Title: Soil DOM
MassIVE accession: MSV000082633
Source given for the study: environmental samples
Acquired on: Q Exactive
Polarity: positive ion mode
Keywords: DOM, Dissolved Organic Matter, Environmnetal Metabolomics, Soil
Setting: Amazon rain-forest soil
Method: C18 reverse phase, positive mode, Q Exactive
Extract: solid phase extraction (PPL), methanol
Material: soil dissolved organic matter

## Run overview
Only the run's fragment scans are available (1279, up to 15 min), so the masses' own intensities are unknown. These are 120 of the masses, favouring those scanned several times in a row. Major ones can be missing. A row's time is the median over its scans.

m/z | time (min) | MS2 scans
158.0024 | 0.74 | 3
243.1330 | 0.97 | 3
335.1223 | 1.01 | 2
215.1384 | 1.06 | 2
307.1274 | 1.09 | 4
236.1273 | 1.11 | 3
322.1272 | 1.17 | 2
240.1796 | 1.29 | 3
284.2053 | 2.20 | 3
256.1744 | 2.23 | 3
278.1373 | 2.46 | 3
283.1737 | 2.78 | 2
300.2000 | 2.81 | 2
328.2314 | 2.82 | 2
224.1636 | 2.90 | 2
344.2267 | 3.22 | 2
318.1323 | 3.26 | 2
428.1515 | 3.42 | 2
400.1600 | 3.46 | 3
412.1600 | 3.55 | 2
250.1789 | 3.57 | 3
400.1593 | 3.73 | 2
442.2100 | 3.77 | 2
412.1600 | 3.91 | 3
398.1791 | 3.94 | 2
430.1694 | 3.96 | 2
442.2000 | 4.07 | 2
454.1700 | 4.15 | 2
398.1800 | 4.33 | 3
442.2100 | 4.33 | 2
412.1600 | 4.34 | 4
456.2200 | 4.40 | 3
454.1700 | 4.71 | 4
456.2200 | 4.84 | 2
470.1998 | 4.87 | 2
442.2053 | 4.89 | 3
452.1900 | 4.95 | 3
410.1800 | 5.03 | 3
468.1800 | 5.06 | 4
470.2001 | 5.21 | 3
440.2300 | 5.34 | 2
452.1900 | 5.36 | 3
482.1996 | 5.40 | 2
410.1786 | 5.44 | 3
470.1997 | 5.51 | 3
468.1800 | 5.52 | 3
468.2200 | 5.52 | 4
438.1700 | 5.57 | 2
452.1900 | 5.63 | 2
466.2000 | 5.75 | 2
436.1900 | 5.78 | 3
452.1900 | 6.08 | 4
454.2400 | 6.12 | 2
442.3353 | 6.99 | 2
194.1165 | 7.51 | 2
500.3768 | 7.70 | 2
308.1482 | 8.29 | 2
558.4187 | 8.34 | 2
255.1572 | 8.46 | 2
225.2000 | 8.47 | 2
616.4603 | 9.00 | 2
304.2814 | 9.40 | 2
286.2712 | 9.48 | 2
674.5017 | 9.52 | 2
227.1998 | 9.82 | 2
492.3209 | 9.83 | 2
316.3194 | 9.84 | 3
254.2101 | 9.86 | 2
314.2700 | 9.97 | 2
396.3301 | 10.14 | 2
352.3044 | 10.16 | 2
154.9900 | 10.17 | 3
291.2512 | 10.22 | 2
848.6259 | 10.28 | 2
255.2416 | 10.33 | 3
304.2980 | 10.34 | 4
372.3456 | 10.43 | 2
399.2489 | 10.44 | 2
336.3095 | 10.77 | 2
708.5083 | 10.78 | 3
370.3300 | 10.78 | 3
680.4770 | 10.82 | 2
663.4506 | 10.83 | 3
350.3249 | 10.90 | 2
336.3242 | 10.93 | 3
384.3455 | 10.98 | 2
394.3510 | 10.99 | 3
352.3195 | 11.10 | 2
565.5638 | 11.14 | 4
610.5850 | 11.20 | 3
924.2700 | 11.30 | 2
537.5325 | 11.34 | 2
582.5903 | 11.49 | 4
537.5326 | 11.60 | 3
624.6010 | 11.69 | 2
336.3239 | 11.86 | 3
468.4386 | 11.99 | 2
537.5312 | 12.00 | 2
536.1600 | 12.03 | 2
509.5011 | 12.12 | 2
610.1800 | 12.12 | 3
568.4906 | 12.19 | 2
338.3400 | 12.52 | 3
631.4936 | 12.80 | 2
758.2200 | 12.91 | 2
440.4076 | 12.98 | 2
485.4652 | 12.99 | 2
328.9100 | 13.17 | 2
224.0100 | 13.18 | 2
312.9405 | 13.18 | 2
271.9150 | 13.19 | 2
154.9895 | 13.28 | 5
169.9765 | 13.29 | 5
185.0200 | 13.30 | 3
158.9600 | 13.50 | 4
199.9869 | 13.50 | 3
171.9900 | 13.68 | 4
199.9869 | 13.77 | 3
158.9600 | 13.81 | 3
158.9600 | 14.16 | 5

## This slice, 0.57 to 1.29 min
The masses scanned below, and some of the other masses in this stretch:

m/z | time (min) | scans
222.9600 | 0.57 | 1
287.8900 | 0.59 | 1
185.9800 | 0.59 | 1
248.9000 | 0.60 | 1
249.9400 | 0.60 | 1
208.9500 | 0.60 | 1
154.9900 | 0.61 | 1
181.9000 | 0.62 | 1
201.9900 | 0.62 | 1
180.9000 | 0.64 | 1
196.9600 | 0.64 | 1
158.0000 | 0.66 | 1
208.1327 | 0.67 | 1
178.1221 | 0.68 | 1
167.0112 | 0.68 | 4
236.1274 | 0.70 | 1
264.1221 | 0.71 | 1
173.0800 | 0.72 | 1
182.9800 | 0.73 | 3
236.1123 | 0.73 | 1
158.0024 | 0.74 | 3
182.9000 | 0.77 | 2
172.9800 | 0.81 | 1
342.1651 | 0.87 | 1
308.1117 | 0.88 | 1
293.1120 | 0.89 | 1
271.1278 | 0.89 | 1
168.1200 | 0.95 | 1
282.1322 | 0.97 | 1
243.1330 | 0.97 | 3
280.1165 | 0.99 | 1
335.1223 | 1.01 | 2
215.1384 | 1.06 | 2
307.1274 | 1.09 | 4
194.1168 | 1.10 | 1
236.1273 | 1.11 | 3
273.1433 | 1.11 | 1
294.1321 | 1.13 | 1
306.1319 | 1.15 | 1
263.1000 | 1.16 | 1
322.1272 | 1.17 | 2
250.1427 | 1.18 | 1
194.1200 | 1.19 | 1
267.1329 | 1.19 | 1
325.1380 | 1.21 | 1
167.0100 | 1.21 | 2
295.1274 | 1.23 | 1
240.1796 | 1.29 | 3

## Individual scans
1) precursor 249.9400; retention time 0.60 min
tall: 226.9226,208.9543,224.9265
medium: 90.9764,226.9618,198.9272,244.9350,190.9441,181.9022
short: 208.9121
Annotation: Likely inorganic or metal-containing ion. (p = 0.80)

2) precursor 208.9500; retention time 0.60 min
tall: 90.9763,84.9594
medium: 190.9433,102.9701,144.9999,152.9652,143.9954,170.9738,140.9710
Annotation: Likely inorganic or metal-containing ion. (p = 0.80)

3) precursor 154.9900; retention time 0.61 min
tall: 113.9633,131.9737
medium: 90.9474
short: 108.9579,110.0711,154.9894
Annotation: Likely inorganic or metal-containing ion. (p = 0.80)

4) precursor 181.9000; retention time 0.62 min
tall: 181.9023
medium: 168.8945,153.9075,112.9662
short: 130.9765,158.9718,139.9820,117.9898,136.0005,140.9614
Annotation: Likely inorganic or metal-containing ion. (p = 0.80)

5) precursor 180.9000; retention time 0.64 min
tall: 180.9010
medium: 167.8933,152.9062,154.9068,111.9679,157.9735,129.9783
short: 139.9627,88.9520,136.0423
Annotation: Likely inorganic or metal-containing ion. (p = 0.80)

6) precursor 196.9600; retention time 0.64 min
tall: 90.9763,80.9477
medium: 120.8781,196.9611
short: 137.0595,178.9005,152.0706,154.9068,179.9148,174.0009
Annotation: Likely inorganic or metal-containing ion. A better scan would help confirm this. (p = 0.78)

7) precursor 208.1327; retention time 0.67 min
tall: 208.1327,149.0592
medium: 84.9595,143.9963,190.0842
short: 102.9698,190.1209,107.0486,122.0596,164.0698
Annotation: Composition C12H18NO2+; not identified further. A better scan would help confirm this. (p = 0.96).
Peaks:
- m/z 208.1327 C12H18NO2+ precursor
- m/z 190.1209 C12H16NO+ (H2O lost)
- m/z 164.0698 C9H10NO2+ (C3H8 lost)
- m/z 149.0592 C9H9O2+ (C3H9N lost)
- m/z 122.0596 C7H8NO+ (C5H10O lost)
- m/z 107.0486 C7H7O+ (C5H11NO lost)

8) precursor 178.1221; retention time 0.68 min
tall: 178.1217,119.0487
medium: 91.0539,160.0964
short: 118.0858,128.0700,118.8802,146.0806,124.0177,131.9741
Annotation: Composition C11H16NO+; not identified further. A better scan would help confirm this. (p = 0.94).
Peaks:
- m/z 178.1217 C11H16NO+ precursor
- m/z 119.0487 C8H7O+ (C3H9N lost)
- m/z 91.0539 C7H7+ (C4H9NO lost)

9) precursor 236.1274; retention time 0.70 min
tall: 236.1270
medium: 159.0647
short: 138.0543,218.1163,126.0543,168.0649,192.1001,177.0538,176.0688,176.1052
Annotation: Tentative composition C13H18NO3+.

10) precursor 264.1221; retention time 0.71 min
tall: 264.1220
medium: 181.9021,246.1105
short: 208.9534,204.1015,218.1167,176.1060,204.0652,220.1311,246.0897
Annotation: Tentative composition C14H18NO4+.

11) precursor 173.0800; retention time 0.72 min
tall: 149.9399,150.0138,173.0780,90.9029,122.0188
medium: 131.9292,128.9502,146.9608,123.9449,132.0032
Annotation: Likely inorganic or metal-containing ion. A better scan would help confirm this. (p = 0.71)

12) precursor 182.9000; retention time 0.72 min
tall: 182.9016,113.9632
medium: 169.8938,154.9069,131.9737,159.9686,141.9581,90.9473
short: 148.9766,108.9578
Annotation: Likely inorganic or metal-containing ion. (p = 0.80)

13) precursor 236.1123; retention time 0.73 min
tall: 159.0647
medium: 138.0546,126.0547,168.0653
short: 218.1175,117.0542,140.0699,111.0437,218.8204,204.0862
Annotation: C9H18NO6+; most likely C9H17NO6 as [M+H]+. No structure assigned. (p = 0.88).
Peaks:
- m/z 168.0653 C8H10NO3+
- m/z 159.0647 C7H11O4+ (C2H7NO2 lost)
- m/z 140.0699 C7H10NO2+
- m/z 138.0546 C7H8NO2+
- m/z 126.0547 C6H8NO2+
- m/z 117.0542 C5H9O3+ (C4H9NO3 lost)
- m/z 111.0437 C6H7O2+

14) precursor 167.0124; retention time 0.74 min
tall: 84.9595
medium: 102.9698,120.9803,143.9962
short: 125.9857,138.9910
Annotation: Likely inorganic or metal-containing ion. (p = 0.80)

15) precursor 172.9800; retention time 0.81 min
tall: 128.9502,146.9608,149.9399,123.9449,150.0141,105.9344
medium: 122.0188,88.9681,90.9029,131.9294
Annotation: Likely inorganic or metal-containing ion. (p = 0.80)

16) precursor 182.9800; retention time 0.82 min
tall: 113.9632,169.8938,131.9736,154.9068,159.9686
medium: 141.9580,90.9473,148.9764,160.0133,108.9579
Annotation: Likely inorganic or metal-containing ion. (p = 0.80)

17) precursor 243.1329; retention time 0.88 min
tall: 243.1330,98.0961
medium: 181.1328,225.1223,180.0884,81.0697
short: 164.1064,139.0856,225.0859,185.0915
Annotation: Composition C11H19N2O4+; not identified further. (p = 1.00).
Peaks:
- m/z 243.1330 C11H19N2O4+ precursor
- m/z 225.1223 C11H17N2O3+ (H2O lost)
- m/z 185.0915 C8H13N2O3+ (C3H6O lost)
- m/z 181.1328 C10H17N2O+ (CH2O3 lost)
- m/z 180.0884 C9H12N2O2+•
- m/z 164.1064 C10H14NO+ (CH5NO3 lost)
- m/z 139.0856 C7H11N2O+ (C4H8O3 lost)
- m/z 98.0961 C6H12N+ (C5H7NO4 lost)
- m/z 81.0697 C6H9+ (C5H10N2O4 lost)

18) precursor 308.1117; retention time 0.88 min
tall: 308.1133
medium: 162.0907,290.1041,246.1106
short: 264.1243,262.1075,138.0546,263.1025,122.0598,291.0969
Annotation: C15H18NO6+; most likely C15H17NO6 as [M+H]+. No structure assigned. (p = 0.76).
Ranked candidates for C15H17NO6 [M+H]+:
- CCC1(O)C(=O)OCc2c1cc1n(c2=O)CCC12OCCO2 48%
- none of these 52%
Peaks:
- m/z 308.1133 C15H18NO6+ precursor
- m/z 246.1106 C14H16NO3+ (CH2O3 lost)
- m/z 162.0907 C10H12NO+ (C5H6O5 lost)
- m/z 138.0546 C7H8NO2+ (C8H10O4 lost)
- m/z 122.0598 C7H8NO+ (C8H10O5 lost)

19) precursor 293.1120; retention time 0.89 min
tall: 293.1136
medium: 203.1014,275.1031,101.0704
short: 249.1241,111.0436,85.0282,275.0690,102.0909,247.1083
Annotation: C14H17N2O5+; most likely C14H16N2O5 as [M+H]+. No structure assigned.

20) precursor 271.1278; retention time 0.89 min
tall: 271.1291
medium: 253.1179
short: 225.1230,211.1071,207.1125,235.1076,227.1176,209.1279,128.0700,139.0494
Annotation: C12H19N2O5+; most likely C12H18N2O5 as [M+H]+. No structure assigned. (p = 0.72).
Peaks:
- m/z 271.1291 C12H19N2O5+ precursor
- m/z 253.1179 C12H17N2O4+ (H2O lost)
- m/z 235.1076 C12H15N2O3+ (2 H2O lost)
- m/z 225.1230 C11H17N2O3+ (CH2O2 lost)
- m/z 211.1071 C10H15N2O3+ (C2H4O2 lost)
- m/z 209.1279 C11H17N2O2+ (CH2O3 lost)
- m/z 207.1125 C11H15N2O2+ (CH2O2 + H2O lost)
- m/z 139.0494 C6H7N2O2+ (C6H12O3 lost)
- m/z 128.0700 C6H10NO2+ (C6H9NO3 lost)

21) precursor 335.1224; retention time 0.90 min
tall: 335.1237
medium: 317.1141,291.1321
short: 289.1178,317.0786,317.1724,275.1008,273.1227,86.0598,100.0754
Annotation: C16H19N2O6+; most likely C16H18N2O6 as [M+H]+. No structure assigned. (p = 0.80).
Ranked candidates for C16H18N2O6 [M+H]+:
- CC(C)Cc1ccc([N+](=O)[O-])c2[nH]c(C(=O)O)c(CCC(=O)O)c12 14%
- CC(C)Cc1cc([N+](=O)[O-])c2[nH]c(C(=O)O)c(CCC(=O)O)c2c1 4%
- none of these 82%
Peaks:
- m/z 335.1237 C16H19N2O6+ precursor
- m/z 291.1321 C15H19N2O4+ (CO2 lost)
- m/z 289.1178 C15H17N2O4+ (CH2O2 lost)
- m/z 275.1008 C14H15N2O4+ (C2H4O2 lost)
- m/z 273.1227 C15H17N2O3+ (CH2O3 lost)
- m/z 100.0754 C5H10NO+
- m/z 86.0598 C4H8NO+

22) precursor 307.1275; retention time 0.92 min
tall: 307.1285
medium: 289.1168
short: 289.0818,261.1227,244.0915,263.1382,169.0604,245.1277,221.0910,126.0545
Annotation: Composition C15H19N2O5+; not identified further. (p = 0.97).
Peaks:
- m/z 307.1285 C15H19N2O5+ precursor
- m/z 289.1168 C15H17N2O4+ (H2O lost)
- m/z 263.1382 C14H19N2O3+ (CO2 lost)
- m/z 261.1227 C14H17N2O3+ (CH2O2 lost)
- m/z 245.1277 C14H17N2O2+ (CH2O3 lost)
- m/z 221.0910 C11H13N2O3+ (C4H6O2 lost)
- m/z 169.0604 C7H9N2O3+ (C8H10O2 lost)
- m/z 126.0545 C6H8NO2+ (C9H11NO3 lost)

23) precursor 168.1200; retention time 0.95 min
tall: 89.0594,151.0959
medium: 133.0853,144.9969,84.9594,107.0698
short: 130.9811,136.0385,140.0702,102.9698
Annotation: No annotation.

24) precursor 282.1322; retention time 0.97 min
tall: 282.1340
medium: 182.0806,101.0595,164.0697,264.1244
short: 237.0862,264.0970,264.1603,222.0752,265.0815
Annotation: C14H20NO5+; most likely C14H19NO5 as [M+H]+. No structure assigned. (p = 0.84).
Peaks:
- m/z 282.1340 C14H20NO5+ precursor
- m/z 222.0752 C11H12NO4+ (C3H8O lost)
- m/z 182.0806 C9H12NO3+ (C5H8O2 lost)
- m/z 164.0697 C9H10NO2+ (C5H10O3 lost)
- m/z 101.0595 C5H9O2+ (C9H11NO3 lost)

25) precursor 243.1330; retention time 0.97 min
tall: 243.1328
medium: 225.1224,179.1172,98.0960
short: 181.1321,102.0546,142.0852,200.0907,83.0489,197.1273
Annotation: C11H19N2O4+; most likely C11H18N2O4 as [M+H]+. No structure assigned. (p = 0.72).
Peaks:
- m/z 243.1328 C11H19N2O4+ precursor
- m/z 225.1224 C11H17N2O3+ (H2O lost)
- m/z 200.0907 C9H14NO4+ (C2H5N lost)
- m/z 197.1273 C10H17N2O2+ (CH2O2 lost)
- m/z 181.1321 C10H17N2O+ (CH2O3 lost)
- m/z 179.1172 C10H15N2O+ (CH2O2 + H2O lost)
- m/z 142.0852 C7H12NO2+ (C4H7NO2 lost)
- m/z 102.0546 C4H8NO2+ (C7H11NO2 lost)
- m/z 98.0960 C6H12N+ (C5H7NO4 lost)
- m/z 83.0489 C5H7O+ (C6H12N2O3 lost)

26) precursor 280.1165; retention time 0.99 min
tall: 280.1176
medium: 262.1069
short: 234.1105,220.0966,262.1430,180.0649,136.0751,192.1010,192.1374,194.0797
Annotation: Composition C14H18NO5+; not identified further. (p = 0.99).
Peaks:
- m/z 280.1176 C14H18NO5+ precursor
- m/z 262.1069 C14H16NO4+ (H2O lost)
- m/z 234.1105 C13H16NO3+ (CH2O2 lost)
- m/z 220.0966 C12H14NO3+ (C2H4O2 lost)
- m/z 194.0797 C10H12NO3+ (C4H6O2 lost)
- m/z 192.1374 C12H18NO+ (C2O4 lost)
- m/z 192.1010 C11H14NO2+ (C3H4O3 lost)
- m/z 180.0649 C9H10NO3+ (C5H8O2 lost)
- m/z 136.0751 C8H10NO+ (C6H8O4 lost)

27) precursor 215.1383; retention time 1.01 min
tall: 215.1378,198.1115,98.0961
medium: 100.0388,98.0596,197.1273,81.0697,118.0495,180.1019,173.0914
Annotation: C10H19N2O3+; most likely C10H18N2O3 as [M+H]+. No structure assigned. (p = 0.98).
Peaks:
- m/z 215.1378 C10H19N2O3+ precursor
- m/z 198.1115 C10H16NO3+ (NH3 lost)
- m/z 197.1273 C10H17N2O2+ (H2O lost)
- m/z 180.1019 C10H14NO2+ (H2O + NH3 lost)
- m/z 173.0914 C7H13N2O3+ (C3H6 lost)
- m/z 118.0495 C4H8NO3+ (C6H11N lost)
- m/z 100.0388 C4H6NO2+ (C6H13NO lost)
- m/z 98.0961 C6H12N+ (C4H7NO3 lost)
- m/z 98.0596 C5H8NO+ (C5H11NO2 lost)
- m/z 81.0697 C6H9+ (C4H10N2O3 lost)

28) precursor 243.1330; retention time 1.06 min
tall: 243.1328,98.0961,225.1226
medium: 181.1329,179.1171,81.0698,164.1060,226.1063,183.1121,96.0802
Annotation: Composition C11H19N2O4+; not identified further. (p = 1.00).
Peaks:
- m/z 243.1328 C11H19N2O4+ precursor
- m/z 226.1063 C11H16NO4+ (NH3 lost)
- m/z 225.1226 C11H17N2O3+ (H2O lost)
- m/z 183.1121 C9H15N2O2+ (C2H4O2 lost)
- m/z 181.1329 C10H17N2O+ (CH2O3 lost)
- m/z 179.1171 C10H15N2O+ (CH2O2 + H2O lost)
- m/z 164.1060 C10H14NO+ (CH5NO3 lost)
- m/z 98.0961 C6H12N+ (C5H7NO4 lost)
- m/z 96.0802 C6H10N+ (C5H9NO4 lost)
- m/z 81.0698 C6H9+ (C5H10N2O4 lost)

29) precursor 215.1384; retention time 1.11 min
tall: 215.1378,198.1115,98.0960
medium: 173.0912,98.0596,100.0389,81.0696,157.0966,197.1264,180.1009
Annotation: C10H19N2O3+; most likely C10H18N2O3 as [M+H]+. No structure assigned. (p = 0.98).
Peaks:
- m/z 215.1378 C10H19N2O3+ precursor
- m/z 198.1115 C10H16NO3+ (NH3 lost)
- m/z 180.1009 C10H14NO2+ (H2O + NH3 lost)
- m/z 173.0912 C7H13N2O3+ (C3H6 lost)
- m/z 157.0966 C7H13N2O2+ (C3H6O lost)
- m/z 100.0389 C4H6NO2+ (C6H13NO lost)
- m/z 98.0960 C6H12N+ (C4H7NO3 lost)
- m/z 98.0596 C5H8NO+ (C5H11NO2 lost)
- m/z 81.0696 C6H9+ (C4H10N2O3 lost)

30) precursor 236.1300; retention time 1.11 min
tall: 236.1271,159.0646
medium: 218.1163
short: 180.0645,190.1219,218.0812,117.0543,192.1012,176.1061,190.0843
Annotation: C13H18NO3+; most likely C13H17NO3 as [M+H]+. No structure assigned.

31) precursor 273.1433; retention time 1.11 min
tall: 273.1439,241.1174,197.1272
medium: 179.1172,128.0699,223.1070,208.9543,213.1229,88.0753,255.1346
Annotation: C12H21N2O5+; most likely C12H20N2O5 as [M+H]+. No structure assigned. (p = 0.85).
Peaks:
- m/z 273.1439 C12H21N2O5+ precursor
- m/z 241.1174 C11H17N2O4+ (CH4O lost)
- m/z 223.1070 C11H15N2O3+
- m/z 213.1229 C10H17N2O3+ (C2H4O2 lost)
- m/z 197.1272 C10H17N2O2+ (C2H4O3 lost)
- m/z 179.1172 C10H15N2O+ (C2H6O4 lost)
- m/z 128.0699 C6H10NO2+ (C6H11NO3 lost)
- m/z 88.0753 C4H10NO+ (C8H11NO4 lost)

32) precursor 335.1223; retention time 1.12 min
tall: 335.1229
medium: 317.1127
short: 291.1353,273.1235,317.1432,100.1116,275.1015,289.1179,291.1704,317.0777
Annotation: Composition C16H19N2O6+; not identified further. (p = 0.94).
Peaks:
- m/z 335.1229 C16H19N2O6+ precursor
- m/z 317.1127 C16H17N2O5+ (H2O lost)
- m/z 289.1179 C15H17N2O4+ (CH2O2 lost)
- m/z 275.1015 C14H15N2O4+ (C2H4O2 lost)
- m/z 100.1116 C6H14N+

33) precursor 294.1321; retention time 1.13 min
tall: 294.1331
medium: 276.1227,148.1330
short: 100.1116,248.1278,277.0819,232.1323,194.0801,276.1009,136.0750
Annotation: C15H20NO5+; most likely C15H19NO5 as [M+H]+. No structure assigned. (p = 0.72).
Peaks:
- m/z 294.1331 C15H20NO5+ precursor
- m/z 276.1227 C15H18NO4+ (H2O lost)
- m/z 248.1278 C14H18NO3+ (CH2O2 lost)
- m/z 232.1323 C14H18NO2+ (CH2O3 lost)
- m/z 194.0801 C10H12NO3+ (C5H8O2 lost)
- m/z 136.0750 C8H10NO+ (C7H10O4 lost)
- m/z 100.1116 C6H14N+ (C9H6O5 lost)

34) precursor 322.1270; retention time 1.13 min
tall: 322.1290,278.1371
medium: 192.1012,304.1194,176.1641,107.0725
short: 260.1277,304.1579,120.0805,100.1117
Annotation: Ranked ion formulas (unconfirmed): C16H20NO6+, score 0.96. The first would be C16H19NO6 as [M+H]+. Assuming C16H20NO6+: assigned product ions: 278.1371 C15H20NO4+, 260.1277 C15H18NO3+, 192.1012 C11H14NO2+, 120.0805 C8H10N+, 100.1117 C6H14N+. Precursor loses CO2 to 278.1371.

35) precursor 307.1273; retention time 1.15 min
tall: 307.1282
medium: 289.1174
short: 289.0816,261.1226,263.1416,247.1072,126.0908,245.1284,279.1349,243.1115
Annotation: Composition C15H19N2O5+; not identified further. (p = 1.00).
Peaks:
- m/z 307.1282 C15H19N2O5+ precursor
- m/z 289.1174 C15H17N2O4+ (H2O lost)
- m/z 261.1226 C14H17N2O3+ (CH2O2 lost)
- m/z 247.1072 C13H15N2O3+ (C2H4O2 lost)
- m/z 245.1284 C14H17N2O2+ (CH2O3 lost)
- m/z 243.1115 C14H15N2O2+ (CH2O2 + H2O lost)
- m/z 126.0908 C7H12NO+ (C8H7NO4 lost)

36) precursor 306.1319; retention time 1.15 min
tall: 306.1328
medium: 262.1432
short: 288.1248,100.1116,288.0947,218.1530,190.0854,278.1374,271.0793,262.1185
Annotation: Tentative composition C16H20NO5+. (p = 0.84).
Peaks:
- m/z 306.1328 C16H20NO5+ precursor
- m/z 278.1374 C15H20NO4+ (CO lost)
- m/z 262.1432 C15H20NO3+ (CO2 lost)
- m/z 218.1530 C14H20NO+ (C2O4 lost)
- m/z 190.0854 C11H12NO2+ (C5H8O3 lost)
- m/z 100.1116 C6H14N+

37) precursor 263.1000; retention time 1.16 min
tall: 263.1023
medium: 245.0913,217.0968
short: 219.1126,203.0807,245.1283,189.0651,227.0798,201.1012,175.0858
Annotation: Precursor loses 2 H2O to 227.0798.

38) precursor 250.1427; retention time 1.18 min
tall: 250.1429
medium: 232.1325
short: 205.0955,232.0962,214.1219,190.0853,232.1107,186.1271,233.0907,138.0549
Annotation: Composition C14H20NO3+; not identified further. (p = 0.92).
Peaks:
- m/z 250.1429 C14H20NO3+ precursor
- m/z 232.1325 C14H18NO2+ (H2O lost)
- m/z 214.1219 C14H16NO+ (2 H2O lost)
- m/z 190.0853 C11H12NO2+ (C3H8O lost)
- m/z 186.1271 C13H16N+ (CH2O2 + H2O lost)
- m/z 138.0549 C7H8NO2+ (C7H12O lost)

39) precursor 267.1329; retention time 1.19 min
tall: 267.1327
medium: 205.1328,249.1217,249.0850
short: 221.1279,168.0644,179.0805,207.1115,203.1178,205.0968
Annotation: C13H19N2O4+; most likely C13H18N2O4 as [M+H]+. No structure assigned. (p = 0.87).
Peaks:
- m/z 267.1327 C13H19N2O4+ precursor
- m/z 249.1217 C13H17N2O3+ (H2O lost)
- m/z 221.1279 C12H17N2O2+ (CH2O2 lost)
- m/z 207.1115 C11H15N2O2+ (C2H4O2 lost)
- m/z 205.1328 C12H17N2O+ (CH2O3 lost)
- m/z 205.0968 C11H13N2O2+ (C2H6O2 lost)
- m/z 203.1178 C12H15N2O+ (CH2O2 + H2O lost)
- m/z 179.0805 C9H11N2O2+ (C4H8O2 lost)
- m/z 168.0644 C8H10NO3+ (C5H9NO lost)

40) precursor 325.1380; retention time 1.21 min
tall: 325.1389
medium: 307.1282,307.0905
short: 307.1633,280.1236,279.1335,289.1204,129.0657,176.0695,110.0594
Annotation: Tentative composition C15H21N2O6+. (p = 0.83).
Ranked candidates for C15H20N2O6 [M+H]+:
- Quinoxalinedione + 2Methyl +, Cc1cc2[nH]c(=O)c(=O)n(CC(O)C(O)C(O)CO)c2cc1C 15%
- none of these 85%
Peaks:
- m/z 325.1389 C15H21N2O6+ precursor
- m/z 307.1282 C15H19N2O5+ (H2O lost)
- m/z 279.1335 C14H19N2O4+ (CH2O2 lost)
- m/z 176.0695 C10H10NO2+ (C5H11NO4 lost)
- m/z 129.0657 C5H9N2O2+ (C10H12O4 lost)
- m/z 110.0594 C6H8NO+

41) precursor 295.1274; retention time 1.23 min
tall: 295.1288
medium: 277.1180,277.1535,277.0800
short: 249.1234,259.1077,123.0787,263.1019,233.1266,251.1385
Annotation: Composition C14H19N2O5+; not identified further.

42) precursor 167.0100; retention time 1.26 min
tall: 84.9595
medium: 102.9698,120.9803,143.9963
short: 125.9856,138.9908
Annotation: Reads as calcium adduct ion (CaC3H8N2O2Na+). (p = 0.86)

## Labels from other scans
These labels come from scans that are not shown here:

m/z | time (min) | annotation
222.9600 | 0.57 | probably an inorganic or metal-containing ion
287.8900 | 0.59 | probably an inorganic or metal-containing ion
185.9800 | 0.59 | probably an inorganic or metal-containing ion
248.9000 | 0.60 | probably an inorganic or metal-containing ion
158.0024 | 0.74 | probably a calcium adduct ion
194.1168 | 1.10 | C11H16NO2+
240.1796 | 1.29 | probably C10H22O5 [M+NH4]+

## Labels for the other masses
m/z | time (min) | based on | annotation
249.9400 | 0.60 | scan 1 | probably an inorganic or metal-containing ion
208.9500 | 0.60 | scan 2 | probably an inorganic or metal-containing ion
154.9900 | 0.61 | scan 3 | probably an inorganic or metal-containing ion
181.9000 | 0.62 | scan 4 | probably an inorganic or metal-containing ion
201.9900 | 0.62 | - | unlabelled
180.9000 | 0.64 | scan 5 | probably an inorganic or metal-containing ion
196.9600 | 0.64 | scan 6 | probably an inorganic or metal-containing ion
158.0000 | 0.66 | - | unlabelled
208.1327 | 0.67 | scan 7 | probably C12H18NO2+
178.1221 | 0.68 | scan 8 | probably C11H16NO+
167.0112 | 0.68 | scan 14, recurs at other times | probably an inorganic or metal-containing ion (perhaps background, or a peak's tail)
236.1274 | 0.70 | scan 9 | tentatively C13H18NO3+
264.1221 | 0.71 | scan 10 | tentatively C14H18NO4+
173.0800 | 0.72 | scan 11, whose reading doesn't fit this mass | unlabelled
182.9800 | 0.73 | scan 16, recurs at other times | probably an inorganic or metal-containing ion (perhaps background, or a peak's tail)
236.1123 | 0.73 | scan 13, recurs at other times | probably C9H17NO6 [M+H]+ (perhaps background, or a peak's tail)
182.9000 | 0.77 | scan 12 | probably an inorganic or metal-containing ion
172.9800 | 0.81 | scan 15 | probably an inorganic or metal-containing ion
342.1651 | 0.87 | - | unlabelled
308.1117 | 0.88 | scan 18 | probably C15H17NO6 [M+H]+
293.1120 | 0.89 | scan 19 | probably C14H16N2O5 [M+H]+
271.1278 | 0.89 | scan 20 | probably C12H18N2O5 [M+H]+
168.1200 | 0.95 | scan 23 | unlabelled
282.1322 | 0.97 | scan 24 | probably C14H19NO5 [M+H]+
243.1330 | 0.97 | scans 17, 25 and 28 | probably C11H18N2O4 [M+H]+
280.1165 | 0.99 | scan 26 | C14H18NO5+
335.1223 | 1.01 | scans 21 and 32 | probably C16H18N2O6 [M+H]+
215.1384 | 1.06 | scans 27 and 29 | probably C10H18N2O3 [M+H]+
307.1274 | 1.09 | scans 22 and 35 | C15H19N2O5+
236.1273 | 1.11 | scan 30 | probably C13H17NO3 [M+H]+
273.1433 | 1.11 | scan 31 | probably C12H20N2O5 [M+H]+
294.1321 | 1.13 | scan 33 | probably C15H19NO5 [M+H]+
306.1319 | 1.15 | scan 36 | tentatively C16H20NO5+
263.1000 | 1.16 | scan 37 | unlabelled
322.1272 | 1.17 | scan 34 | unlabelled
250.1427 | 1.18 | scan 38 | C14H20NO3+
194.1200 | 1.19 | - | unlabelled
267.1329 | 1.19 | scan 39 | probably C13H18N2O4 [M+H]+
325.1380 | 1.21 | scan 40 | tentatively C15H21N2O6+
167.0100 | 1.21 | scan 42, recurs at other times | probably a calcium adduct ion (perhaps background, or a peak's tail)
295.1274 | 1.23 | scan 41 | probably C14H19N2O5+